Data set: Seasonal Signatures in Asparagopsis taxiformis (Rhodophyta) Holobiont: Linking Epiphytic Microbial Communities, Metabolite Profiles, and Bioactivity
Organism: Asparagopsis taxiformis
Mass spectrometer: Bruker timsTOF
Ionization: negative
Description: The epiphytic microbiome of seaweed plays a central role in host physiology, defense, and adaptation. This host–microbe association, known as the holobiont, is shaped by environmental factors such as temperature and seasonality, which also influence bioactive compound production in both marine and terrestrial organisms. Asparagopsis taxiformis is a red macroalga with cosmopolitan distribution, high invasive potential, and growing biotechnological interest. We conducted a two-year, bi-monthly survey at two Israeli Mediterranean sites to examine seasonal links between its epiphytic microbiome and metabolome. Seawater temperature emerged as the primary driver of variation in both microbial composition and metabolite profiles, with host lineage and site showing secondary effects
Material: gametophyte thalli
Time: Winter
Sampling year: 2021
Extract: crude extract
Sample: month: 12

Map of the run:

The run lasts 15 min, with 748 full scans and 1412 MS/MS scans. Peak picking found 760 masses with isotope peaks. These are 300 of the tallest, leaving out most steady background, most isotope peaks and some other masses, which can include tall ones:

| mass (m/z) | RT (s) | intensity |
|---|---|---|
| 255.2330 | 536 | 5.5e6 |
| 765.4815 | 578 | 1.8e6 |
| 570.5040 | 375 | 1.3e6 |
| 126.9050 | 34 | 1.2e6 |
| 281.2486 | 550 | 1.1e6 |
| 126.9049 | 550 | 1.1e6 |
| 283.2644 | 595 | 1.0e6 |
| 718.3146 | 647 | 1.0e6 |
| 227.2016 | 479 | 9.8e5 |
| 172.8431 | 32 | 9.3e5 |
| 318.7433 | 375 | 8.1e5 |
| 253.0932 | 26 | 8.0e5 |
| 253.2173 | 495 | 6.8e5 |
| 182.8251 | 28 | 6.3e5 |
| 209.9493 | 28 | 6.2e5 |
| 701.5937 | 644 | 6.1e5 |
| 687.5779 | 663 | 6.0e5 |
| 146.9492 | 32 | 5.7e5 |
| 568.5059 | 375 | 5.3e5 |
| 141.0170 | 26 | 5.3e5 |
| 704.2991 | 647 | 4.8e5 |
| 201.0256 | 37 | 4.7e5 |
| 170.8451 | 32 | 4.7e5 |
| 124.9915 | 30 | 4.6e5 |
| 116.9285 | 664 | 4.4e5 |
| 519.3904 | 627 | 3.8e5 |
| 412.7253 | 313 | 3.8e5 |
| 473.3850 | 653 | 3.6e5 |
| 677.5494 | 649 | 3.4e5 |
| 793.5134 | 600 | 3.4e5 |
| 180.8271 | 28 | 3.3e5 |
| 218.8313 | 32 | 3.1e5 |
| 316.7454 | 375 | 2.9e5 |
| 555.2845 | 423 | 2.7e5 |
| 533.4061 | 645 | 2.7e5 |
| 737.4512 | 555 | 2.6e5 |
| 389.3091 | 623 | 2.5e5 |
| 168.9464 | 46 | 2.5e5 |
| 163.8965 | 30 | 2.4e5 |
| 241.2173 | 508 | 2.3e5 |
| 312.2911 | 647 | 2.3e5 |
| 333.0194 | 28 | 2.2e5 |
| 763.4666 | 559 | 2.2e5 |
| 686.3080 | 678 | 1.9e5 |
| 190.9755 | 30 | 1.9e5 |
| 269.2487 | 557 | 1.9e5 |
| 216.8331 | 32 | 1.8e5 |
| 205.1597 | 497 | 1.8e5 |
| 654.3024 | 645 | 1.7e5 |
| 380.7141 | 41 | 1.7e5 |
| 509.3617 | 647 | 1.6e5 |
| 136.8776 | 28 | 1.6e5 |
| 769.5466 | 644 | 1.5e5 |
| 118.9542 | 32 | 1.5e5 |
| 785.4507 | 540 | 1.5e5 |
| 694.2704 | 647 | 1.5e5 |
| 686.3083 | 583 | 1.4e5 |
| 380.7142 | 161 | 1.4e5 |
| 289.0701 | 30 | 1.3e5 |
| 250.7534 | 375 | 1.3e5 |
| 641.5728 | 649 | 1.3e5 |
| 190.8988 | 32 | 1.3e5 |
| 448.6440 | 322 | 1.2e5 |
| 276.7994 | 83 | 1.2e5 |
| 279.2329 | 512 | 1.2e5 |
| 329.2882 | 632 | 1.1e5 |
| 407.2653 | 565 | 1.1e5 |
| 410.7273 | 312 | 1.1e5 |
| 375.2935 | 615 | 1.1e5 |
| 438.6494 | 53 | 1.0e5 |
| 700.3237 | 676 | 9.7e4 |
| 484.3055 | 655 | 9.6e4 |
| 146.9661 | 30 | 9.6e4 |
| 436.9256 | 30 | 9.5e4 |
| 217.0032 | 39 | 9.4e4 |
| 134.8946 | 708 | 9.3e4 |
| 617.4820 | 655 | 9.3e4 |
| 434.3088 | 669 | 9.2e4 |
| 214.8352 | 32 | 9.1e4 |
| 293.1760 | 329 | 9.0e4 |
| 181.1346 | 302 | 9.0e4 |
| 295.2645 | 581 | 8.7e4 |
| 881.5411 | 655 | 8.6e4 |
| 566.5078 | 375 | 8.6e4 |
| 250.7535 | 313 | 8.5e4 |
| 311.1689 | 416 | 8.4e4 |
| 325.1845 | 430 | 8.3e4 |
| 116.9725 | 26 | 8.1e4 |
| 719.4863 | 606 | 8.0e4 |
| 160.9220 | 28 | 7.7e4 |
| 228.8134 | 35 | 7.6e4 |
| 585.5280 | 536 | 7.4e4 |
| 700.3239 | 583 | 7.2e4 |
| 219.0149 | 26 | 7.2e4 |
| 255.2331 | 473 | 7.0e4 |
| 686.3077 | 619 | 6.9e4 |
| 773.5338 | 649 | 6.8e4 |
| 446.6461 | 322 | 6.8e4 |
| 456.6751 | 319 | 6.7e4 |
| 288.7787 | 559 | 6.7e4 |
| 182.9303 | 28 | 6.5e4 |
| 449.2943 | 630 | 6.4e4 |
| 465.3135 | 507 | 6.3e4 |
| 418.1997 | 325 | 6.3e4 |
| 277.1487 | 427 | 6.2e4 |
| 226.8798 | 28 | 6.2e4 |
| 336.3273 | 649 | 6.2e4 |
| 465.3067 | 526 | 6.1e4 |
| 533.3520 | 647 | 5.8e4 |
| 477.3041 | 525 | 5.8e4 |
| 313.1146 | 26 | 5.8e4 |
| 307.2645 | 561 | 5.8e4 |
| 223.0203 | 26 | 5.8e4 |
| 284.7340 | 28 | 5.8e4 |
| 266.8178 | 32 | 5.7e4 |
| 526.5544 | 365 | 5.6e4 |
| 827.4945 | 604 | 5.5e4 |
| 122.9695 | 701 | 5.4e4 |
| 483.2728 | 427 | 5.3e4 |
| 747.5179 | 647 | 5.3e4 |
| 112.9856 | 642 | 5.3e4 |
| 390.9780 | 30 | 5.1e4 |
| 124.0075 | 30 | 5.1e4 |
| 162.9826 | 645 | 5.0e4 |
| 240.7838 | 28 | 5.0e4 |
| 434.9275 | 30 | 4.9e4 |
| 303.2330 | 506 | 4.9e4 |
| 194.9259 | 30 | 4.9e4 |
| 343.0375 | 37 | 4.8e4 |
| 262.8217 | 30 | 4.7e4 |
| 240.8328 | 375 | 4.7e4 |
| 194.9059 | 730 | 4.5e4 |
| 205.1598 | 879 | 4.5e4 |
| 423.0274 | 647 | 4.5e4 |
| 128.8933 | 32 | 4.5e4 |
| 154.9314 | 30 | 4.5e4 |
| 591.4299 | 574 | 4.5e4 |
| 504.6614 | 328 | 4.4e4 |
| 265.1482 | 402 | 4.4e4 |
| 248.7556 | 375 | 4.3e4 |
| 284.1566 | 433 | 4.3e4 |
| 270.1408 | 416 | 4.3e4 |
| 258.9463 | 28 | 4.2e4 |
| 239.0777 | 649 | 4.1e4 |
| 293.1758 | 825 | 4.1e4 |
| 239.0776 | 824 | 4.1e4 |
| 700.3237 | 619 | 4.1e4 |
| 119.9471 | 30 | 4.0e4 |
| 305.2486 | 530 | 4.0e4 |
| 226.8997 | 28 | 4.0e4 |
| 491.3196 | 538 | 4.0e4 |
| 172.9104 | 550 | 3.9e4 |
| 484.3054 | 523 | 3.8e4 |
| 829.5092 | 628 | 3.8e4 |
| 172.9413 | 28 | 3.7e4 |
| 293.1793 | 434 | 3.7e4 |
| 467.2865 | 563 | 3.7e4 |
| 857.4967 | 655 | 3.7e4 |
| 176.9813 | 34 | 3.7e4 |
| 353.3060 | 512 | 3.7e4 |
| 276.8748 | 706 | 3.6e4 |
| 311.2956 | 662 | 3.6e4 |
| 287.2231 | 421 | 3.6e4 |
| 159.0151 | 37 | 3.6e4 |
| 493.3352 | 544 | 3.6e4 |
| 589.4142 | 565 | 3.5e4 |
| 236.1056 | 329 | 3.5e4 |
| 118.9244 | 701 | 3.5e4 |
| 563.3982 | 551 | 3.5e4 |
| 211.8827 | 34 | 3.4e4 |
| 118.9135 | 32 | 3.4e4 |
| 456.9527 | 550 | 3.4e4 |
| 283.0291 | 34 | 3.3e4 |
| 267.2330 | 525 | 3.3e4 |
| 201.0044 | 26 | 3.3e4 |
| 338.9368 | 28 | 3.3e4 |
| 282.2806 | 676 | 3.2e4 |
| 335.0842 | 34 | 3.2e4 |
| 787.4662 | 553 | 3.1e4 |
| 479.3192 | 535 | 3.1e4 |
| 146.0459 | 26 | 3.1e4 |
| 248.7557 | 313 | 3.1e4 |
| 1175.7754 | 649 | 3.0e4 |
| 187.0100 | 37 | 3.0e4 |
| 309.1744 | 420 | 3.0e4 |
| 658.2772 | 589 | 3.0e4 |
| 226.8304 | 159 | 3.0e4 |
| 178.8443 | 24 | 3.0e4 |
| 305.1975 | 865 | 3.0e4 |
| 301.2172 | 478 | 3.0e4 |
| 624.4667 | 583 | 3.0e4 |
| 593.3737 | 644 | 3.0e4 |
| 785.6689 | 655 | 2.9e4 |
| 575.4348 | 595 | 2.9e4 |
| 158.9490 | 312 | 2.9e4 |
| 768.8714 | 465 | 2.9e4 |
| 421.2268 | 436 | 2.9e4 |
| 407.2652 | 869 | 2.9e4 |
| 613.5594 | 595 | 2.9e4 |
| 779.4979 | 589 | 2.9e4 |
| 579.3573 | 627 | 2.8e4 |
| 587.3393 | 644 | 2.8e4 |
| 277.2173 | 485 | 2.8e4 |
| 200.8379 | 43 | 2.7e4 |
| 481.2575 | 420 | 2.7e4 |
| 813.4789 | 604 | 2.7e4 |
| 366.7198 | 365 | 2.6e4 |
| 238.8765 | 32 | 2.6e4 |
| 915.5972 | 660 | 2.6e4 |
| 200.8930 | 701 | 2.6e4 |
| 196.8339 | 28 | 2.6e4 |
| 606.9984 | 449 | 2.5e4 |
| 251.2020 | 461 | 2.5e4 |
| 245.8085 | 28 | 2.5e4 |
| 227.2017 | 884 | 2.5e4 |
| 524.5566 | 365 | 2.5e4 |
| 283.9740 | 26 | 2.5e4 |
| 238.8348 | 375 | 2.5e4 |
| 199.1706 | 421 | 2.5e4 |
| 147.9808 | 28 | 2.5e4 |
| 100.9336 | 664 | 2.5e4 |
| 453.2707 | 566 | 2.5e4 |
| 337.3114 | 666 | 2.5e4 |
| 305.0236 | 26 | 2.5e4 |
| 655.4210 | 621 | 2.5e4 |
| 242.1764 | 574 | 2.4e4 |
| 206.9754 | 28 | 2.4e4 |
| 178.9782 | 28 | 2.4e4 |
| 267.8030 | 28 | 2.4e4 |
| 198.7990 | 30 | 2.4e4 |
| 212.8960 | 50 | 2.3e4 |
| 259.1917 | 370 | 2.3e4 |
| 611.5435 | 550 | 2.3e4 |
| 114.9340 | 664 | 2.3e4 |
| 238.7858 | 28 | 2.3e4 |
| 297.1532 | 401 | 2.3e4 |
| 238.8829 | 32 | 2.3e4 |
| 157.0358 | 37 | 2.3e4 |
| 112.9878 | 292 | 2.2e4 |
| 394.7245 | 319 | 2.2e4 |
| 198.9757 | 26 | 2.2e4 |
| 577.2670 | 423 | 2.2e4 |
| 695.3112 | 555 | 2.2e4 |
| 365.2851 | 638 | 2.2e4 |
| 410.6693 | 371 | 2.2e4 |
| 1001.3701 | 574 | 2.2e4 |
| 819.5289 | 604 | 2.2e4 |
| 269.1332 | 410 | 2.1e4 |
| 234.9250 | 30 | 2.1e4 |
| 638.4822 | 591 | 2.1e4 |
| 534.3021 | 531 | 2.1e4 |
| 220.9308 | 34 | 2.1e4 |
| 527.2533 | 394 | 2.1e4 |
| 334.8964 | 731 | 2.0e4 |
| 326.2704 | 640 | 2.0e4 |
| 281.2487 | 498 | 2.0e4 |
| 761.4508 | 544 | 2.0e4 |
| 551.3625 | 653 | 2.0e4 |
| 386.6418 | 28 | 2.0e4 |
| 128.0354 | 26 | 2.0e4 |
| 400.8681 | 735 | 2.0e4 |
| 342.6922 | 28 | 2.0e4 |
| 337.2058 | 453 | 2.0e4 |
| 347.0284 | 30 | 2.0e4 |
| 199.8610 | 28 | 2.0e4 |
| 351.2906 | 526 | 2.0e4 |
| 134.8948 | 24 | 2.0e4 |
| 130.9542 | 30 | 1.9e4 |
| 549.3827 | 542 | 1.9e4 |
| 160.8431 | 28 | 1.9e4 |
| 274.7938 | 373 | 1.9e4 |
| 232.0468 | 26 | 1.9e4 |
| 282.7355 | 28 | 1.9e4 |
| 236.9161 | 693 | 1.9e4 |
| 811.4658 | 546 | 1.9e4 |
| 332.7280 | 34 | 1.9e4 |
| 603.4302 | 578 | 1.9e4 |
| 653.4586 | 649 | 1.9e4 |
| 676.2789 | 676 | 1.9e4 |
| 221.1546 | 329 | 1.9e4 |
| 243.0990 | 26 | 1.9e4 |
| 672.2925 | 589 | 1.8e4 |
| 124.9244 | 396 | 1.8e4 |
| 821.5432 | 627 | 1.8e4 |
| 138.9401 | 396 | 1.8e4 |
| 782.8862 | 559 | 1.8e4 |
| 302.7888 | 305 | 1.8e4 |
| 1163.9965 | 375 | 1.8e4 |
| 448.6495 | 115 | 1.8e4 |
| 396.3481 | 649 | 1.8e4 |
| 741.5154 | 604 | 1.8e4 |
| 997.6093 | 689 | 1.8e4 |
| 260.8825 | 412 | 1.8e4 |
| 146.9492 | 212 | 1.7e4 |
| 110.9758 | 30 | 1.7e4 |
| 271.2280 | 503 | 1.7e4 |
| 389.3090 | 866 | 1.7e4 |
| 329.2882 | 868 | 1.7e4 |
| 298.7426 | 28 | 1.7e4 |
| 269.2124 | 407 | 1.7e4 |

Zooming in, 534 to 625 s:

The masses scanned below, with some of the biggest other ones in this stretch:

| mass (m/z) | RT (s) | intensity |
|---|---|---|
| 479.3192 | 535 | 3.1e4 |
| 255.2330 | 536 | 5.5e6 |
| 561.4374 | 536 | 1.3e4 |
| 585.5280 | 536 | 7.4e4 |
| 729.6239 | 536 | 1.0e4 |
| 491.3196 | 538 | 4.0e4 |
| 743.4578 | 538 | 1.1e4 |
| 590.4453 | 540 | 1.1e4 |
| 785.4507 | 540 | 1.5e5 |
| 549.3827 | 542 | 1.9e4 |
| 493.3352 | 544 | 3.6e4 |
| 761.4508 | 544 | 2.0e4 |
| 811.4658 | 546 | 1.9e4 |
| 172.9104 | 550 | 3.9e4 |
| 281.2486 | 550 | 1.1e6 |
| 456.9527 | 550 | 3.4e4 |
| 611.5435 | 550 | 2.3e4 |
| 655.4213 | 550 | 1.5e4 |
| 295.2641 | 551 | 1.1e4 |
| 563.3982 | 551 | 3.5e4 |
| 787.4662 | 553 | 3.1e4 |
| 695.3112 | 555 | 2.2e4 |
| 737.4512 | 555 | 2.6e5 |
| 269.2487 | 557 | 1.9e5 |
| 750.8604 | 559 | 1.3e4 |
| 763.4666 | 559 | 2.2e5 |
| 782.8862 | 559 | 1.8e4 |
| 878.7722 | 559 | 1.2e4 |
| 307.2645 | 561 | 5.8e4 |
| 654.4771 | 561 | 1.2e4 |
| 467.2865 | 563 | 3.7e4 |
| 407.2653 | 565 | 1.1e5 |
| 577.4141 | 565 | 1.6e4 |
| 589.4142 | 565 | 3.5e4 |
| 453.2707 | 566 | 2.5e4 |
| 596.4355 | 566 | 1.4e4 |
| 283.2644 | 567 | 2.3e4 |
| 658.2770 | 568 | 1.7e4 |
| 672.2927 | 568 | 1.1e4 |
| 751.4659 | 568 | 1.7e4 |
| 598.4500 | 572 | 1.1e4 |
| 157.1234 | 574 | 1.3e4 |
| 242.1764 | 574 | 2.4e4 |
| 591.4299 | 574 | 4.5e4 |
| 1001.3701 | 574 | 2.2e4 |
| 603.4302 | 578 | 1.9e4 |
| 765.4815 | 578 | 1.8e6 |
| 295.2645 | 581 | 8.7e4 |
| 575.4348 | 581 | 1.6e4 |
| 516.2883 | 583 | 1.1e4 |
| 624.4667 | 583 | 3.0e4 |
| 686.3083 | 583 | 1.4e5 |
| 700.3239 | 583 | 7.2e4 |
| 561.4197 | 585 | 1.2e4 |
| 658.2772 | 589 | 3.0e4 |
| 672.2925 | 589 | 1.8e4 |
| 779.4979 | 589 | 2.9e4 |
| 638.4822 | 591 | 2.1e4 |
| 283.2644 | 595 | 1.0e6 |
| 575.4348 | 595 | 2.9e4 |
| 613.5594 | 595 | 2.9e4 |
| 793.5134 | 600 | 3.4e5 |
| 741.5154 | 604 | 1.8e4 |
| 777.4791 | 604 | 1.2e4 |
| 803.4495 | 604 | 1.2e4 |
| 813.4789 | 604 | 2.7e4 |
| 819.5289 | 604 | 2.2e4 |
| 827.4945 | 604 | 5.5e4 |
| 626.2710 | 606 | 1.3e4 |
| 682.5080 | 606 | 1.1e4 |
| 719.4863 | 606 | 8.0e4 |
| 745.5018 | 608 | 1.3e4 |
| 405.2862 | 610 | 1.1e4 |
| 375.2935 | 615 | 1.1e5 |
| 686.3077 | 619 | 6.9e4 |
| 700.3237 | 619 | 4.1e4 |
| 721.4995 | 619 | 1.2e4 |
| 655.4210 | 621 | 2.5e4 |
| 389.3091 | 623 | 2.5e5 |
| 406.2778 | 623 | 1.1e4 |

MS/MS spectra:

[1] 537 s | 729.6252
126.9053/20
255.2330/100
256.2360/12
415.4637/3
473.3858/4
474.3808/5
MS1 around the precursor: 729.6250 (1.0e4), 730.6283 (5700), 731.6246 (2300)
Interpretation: Ranked ion formulas (unconfirmed): C43H85O8- 0.56. Under C43H85O8-: assigned product ions: 473.3858 C27H53O6-, 255.2330 C16H31O2-. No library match.

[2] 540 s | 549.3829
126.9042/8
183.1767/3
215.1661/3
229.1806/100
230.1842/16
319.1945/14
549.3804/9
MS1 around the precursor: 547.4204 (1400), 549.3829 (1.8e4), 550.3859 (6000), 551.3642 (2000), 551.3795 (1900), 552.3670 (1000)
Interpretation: Ranked ion formulas (unconfirmed): C29H57O7S- 0.27. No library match.

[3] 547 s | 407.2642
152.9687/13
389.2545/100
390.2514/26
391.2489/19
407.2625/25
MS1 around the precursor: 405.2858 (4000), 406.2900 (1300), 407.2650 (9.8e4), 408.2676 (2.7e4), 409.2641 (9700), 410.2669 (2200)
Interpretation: Composition C20H39O8-; not identified further. This scan alone may not settle the call. (p = 0.91).
Peaks: 389.2545: C20H37O7- (H2O lost); 407.2625: precursor

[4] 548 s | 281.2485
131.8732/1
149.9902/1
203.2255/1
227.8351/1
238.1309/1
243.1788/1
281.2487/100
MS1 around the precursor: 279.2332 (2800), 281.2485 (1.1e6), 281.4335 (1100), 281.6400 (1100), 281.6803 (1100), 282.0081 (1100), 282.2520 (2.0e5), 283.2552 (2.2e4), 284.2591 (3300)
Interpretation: Ion formula probably C18H33O2-.

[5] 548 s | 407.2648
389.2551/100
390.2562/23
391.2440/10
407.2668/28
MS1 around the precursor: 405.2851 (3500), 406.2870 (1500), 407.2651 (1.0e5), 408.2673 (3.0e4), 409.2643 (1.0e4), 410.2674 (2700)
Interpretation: Composition C20H39O8-; not identified further. This scan alone may not settle the call. (p = 0.91).
Peaks: 389.2551: C20H37O7- (H2O lost); 407.2668: precursor

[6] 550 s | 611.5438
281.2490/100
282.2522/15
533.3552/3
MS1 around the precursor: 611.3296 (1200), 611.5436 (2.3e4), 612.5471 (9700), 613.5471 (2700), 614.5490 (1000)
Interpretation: Ranked ion formulas (unconfirmed): C41H71O3- 0.13. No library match.

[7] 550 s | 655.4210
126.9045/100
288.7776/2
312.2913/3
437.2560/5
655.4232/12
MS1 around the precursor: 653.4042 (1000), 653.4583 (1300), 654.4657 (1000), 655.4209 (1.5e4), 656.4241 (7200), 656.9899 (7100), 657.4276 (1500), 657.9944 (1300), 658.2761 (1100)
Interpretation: Composition C39H59O8-; not identified further. This scan alone may not settle the call. Some main peaks are unassigned, so the spectrum may be mixed.

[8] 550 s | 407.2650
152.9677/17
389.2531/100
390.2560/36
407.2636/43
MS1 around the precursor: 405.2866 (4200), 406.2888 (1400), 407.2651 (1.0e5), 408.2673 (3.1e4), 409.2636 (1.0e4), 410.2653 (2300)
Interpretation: Composition C20H39O8-; not identified further. This scan alone may not settle the call. (p = 0.91).
Peaks: 389.2531: C20H37O7- (H2O lost); 407.2636: precursor

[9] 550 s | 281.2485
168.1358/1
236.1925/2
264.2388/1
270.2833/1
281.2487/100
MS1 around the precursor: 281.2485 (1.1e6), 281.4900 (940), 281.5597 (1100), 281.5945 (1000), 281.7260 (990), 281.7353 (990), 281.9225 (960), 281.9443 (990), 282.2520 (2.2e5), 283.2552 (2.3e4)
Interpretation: Composition C18H33O2-; not identified further.

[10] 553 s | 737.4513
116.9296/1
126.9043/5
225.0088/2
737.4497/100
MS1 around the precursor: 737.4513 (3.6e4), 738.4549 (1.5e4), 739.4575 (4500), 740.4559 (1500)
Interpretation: Ion formula probably C37H69O12S-. This scan alone may not settle the call.

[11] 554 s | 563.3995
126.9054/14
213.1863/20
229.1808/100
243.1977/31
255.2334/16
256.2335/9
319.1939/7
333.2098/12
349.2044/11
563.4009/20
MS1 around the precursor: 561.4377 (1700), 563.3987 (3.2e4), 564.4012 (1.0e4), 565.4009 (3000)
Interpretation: Ranked ion formulas (unconfirmed): C30H59O7S- 0.24. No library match.

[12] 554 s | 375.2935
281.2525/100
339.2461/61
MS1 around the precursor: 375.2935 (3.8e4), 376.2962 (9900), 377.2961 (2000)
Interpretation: Ion formula probably C21H43O3S-. This ion alone may not settle the call.

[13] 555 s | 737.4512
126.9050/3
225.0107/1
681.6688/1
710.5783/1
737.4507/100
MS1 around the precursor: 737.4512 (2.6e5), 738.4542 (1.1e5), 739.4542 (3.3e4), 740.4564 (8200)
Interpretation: Composition C37H69O12S-; not identified further. This scan alone may not settle the call.

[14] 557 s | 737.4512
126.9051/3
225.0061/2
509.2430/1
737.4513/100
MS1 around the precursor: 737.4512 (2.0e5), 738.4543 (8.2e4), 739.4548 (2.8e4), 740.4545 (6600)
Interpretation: Ion formula probably C37H69O12S-. This scan alone may not settle the call.

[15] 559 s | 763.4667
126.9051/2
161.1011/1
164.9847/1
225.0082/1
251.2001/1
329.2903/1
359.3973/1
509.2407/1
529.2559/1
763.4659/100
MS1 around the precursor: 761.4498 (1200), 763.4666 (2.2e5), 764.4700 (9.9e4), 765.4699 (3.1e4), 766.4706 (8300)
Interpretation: Lipid: SQDG 30:1 (C39H72O12S, [M-H]-).
Peaks: 161.1011: C8H17OS-; 225.0082: C6H9O7S-; 763.4659: precursor

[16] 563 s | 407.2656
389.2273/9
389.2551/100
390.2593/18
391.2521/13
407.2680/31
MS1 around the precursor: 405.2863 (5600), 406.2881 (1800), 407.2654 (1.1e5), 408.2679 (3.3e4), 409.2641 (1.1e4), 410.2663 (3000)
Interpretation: Ion formula probably C20H39O8-. This scan alone may not settle the call. (p = 0.79).
Peaks: 389.2551: C20H37O7- (H2O lost); 407.2680: precursor

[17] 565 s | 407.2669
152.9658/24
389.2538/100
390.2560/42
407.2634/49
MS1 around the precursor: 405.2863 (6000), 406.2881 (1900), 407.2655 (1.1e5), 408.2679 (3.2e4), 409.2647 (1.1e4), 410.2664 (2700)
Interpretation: Ion formula probably C20H39O8-. This scan alone may not settle the call. (p = 0.79).
Peaks: 389.2538: C20H37O7- (H2O lost); 407.2634: precursor

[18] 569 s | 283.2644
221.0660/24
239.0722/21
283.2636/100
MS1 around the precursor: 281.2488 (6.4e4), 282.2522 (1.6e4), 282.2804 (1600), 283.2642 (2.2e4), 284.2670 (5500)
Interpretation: Composition C18H35O2-; not identified further.

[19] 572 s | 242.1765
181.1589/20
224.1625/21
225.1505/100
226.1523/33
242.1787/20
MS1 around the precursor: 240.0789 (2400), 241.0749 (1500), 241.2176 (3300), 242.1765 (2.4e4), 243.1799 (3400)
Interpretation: Composition C13H24NO3-; not identified further. This scan alone may not settle the call. (p = 0.91).
Peaks: 181.1589: C12H21O- (CH3NO2 lost); 225.1505: C13H21O3- (NH3 lost); 242.1787: precursor
Possible structures for C13H25NO3 [M-H]- (probability): 11-acetamidoundecanoic acid, CC(=O)NCCCCCCCCCCC(=O)O, p=11%; none of these, p=89%

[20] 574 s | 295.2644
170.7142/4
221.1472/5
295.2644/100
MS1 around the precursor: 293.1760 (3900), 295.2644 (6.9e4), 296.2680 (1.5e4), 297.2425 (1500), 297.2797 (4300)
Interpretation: Ion formula probably C19H35O2-. This scan alone may not settle the call.

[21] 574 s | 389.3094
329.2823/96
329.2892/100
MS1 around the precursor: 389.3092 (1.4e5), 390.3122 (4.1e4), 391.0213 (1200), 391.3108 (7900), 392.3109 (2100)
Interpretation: Ion formula probably C22H45O3S-. This ion alone may not settle the call. (p = 0.55).
Peaks: 329.2892: C20H41OS- (C2H4O2 lost)

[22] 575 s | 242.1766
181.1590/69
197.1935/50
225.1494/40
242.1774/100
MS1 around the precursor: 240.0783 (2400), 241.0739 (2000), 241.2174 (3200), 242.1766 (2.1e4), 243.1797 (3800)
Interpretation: Ion C13H24NO3-, likely [M-H]- of C13H25NO3; structure open. (p = 0.76).
Peaks: 181.1590: C12H21O- (CH3NO2 lost); 225.1494: C13H21O3- (NH3 lost); 242.1774: precursor
Possible structures for C13H25NO3 [M-H]- (probability): 2-amino-8-oxotridecanoic acid, CCCCCC(=O)CCCCCC(N)C(=O)O, p=10%; Val-C8:0, CCCCCCCC(=O)NC(C(=O)O)C(C)C, p=5%; none of these, p=85%

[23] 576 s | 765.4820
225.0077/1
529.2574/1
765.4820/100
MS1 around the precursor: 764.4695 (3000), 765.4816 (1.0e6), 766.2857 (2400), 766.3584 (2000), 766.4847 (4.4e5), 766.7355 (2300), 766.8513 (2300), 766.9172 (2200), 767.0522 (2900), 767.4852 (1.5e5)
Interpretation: Composition C39H73O12S-; not identified further. This scan alone may not settle the call.

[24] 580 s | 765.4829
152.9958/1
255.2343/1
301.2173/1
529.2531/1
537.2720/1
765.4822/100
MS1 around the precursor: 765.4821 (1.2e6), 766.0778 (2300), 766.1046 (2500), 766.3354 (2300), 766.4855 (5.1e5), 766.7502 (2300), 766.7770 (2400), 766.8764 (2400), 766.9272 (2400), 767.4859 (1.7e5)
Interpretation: Composition C39H73O12S-; not identified further. This scan alone may not settle the call.

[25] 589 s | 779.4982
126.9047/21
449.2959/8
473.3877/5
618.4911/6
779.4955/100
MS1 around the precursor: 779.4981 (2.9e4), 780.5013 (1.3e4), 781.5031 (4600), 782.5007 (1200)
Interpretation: Ion formula probably C40H75O12S-. This scan alone may not settle the call.

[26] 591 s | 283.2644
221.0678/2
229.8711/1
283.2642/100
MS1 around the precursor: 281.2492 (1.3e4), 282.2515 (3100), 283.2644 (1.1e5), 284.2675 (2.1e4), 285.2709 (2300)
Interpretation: Composition C18H35O2-; not identified further. This scan alone may not settle the call.

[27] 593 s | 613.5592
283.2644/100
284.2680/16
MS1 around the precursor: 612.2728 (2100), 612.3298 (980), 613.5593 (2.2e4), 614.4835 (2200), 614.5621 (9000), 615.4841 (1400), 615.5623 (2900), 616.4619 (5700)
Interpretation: Ranked ion formulas (unconfirmed): C41H73O3- 0.22. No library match.

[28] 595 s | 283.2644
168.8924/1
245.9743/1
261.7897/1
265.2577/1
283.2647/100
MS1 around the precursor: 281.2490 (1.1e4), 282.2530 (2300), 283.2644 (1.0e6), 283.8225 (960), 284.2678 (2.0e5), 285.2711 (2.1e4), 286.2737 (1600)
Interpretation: Composition C18H35O2-; not identified further.

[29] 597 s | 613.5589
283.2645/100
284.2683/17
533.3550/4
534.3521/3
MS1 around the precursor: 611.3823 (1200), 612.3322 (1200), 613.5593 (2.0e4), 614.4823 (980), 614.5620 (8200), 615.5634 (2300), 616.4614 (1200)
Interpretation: Ranked ion formulas (unconfirmed): C41H73O3- 0.12. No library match.

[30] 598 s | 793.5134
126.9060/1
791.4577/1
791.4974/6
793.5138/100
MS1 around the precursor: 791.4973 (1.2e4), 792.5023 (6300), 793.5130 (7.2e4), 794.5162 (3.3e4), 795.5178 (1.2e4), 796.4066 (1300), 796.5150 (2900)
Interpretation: Ion formula probably C41H77O12S-. This scan alone may not settle the call.

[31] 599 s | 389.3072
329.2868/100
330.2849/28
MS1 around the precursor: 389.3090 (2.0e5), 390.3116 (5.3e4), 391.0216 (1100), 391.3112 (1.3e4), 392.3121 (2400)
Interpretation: Composition C25H41O3-; not identified further. This scan alone may not settle the call.

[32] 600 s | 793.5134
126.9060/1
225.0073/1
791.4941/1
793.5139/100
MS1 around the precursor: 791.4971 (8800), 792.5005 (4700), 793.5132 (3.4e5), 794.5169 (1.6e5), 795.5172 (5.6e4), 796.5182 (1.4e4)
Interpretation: Ion formula probably C41H77O12S-. This scan alone may not settle the call.

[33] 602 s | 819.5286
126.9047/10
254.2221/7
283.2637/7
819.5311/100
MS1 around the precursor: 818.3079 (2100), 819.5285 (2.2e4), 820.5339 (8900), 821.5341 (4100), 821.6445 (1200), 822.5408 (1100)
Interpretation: Ion formula probably C43H79O12S-. This scan alone may not settle the call.

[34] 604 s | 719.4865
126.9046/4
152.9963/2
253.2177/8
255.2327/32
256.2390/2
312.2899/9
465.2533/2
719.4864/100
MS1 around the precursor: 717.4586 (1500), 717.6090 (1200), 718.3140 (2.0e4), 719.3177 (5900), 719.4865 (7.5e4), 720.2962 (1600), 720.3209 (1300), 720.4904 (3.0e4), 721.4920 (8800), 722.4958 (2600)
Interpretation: phosphatidylglycerol (or its isomer BMP); PG 16:0_16:1; C38H73O10P; [M-H]-.
Peaks: 152.9963: C3H6O5P-; 253.2177: C16H29O2-; 255.2327: C16H31O2-; 719.4864: precursor

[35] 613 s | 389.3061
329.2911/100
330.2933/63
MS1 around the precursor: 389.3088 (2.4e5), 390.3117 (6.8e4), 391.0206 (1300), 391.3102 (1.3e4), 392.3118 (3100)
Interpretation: Ion formula probably C25H41O3-. This scan alone may not settle the call. Some main peaks are unassigned, so the spectrum may be mixed.

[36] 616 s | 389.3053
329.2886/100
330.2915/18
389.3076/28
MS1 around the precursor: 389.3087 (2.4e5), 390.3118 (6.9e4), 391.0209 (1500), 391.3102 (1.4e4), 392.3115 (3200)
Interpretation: Composition C25H41O3-; not identified further. This scan alone may not settle the call. Some main peaks are unassigned, so the spectrum may be mixed.

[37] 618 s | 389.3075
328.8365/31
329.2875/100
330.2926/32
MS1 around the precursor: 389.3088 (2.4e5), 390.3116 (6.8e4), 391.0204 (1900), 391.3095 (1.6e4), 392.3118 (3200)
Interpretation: Composition C25H41O3-; not identified further. This scan alone may not settle the call.

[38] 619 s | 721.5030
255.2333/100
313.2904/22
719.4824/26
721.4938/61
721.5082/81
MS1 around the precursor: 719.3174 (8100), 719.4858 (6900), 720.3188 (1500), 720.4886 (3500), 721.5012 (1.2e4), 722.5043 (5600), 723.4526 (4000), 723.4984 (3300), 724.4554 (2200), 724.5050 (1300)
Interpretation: Ion formula probably C38H74O10P-.
Peaks: 255.2333: C16H31O2-; 313.2904: C23H37-; 721.5082: precursor

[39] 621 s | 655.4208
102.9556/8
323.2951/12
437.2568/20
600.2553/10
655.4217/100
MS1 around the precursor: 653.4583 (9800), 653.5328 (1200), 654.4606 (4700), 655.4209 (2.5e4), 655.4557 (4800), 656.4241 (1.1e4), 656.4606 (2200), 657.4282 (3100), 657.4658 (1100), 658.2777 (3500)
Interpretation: Ion formula probably C39H59O8-. This scan alone may not settle the call.

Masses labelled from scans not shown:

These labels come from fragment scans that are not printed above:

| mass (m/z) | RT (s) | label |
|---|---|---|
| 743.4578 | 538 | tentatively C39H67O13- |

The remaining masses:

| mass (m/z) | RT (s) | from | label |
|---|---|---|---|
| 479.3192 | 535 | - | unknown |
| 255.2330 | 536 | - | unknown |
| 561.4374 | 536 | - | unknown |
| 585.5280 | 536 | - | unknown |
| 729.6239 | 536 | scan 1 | unknown |
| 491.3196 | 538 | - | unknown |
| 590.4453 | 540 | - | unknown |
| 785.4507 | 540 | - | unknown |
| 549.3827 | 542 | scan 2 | unknown |
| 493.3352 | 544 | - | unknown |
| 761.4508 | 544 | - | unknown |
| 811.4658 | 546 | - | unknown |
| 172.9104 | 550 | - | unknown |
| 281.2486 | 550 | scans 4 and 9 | tentatively C18H33O2- |
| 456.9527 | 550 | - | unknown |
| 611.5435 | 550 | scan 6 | unknown |
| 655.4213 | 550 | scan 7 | probably C39H59O8- (the spectrum may be mixed) |
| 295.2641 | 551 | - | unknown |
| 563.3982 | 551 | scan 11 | unknown |
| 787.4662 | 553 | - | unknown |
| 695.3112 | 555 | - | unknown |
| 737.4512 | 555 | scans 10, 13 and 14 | tentatively C37H69O12S- |
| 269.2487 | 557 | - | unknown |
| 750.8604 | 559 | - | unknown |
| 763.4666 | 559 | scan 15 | SQDG 30:1, C39H72O12S [M-H]- |
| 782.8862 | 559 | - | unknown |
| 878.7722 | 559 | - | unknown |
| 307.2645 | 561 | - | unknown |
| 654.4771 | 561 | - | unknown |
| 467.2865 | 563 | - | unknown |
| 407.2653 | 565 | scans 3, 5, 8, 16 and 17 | probably C20H39O8- |
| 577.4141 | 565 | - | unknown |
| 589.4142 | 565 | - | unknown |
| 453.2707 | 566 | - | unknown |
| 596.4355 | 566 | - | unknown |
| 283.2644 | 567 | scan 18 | probably C18H35O2- |
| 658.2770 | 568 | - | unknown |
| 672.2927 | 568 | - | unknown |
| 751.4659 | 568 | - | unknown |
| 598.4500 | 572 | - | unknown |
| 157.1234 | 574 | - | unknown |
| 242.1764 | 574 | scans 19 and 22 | probably C13H25NO3 [M-H]- |
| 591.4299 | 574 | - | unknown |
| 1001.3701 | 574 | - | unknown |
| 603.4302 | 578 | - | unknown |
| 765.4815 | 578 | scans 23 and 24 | probably C39H73O12S- |
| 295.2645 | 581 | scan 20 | tentatively C19H35O2- |
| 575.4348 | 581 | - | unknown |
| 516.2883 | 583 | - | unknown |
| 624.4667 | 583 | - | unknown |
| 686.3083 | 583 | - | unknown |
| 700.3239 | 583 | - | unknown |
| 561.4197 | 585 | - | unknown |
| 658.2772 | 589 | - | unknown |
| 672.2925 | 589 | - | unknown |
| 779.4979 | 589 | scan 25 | tentatively C40H75O12S- |
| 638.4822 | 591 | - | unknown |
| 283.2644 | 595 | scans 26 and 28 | probably C18H35O2- |
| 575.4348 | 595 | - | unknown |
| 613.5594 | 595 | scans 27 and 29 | unknown |
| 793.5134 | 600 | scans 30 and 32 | tentatively C41H77O12S- |
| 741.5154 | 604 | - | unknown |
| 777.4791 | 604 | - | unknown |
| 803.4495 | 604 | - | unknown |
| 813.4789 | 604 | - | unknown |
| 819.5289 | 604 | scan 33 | tentatively C43H79O12S- |
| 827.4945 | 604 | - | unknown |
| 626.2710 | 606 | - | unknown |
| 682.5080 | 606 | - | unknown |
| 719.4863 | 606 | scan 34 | PG 16:0_16:1 or its isomer BMP, C38H73O10P [M-H]- |
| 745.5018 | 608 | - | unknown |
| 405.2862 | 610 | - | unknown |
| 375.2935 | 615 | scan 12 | tentatively C21H43O3S- |
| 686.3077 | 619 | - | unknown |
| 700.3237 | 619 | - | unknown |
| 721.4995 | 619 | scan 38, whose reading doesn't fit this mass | unknown |
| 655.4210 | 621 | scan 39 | tentatively C39H59O8- |
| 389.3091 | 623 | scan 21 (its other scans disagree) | tentatively C22H45O3S- |
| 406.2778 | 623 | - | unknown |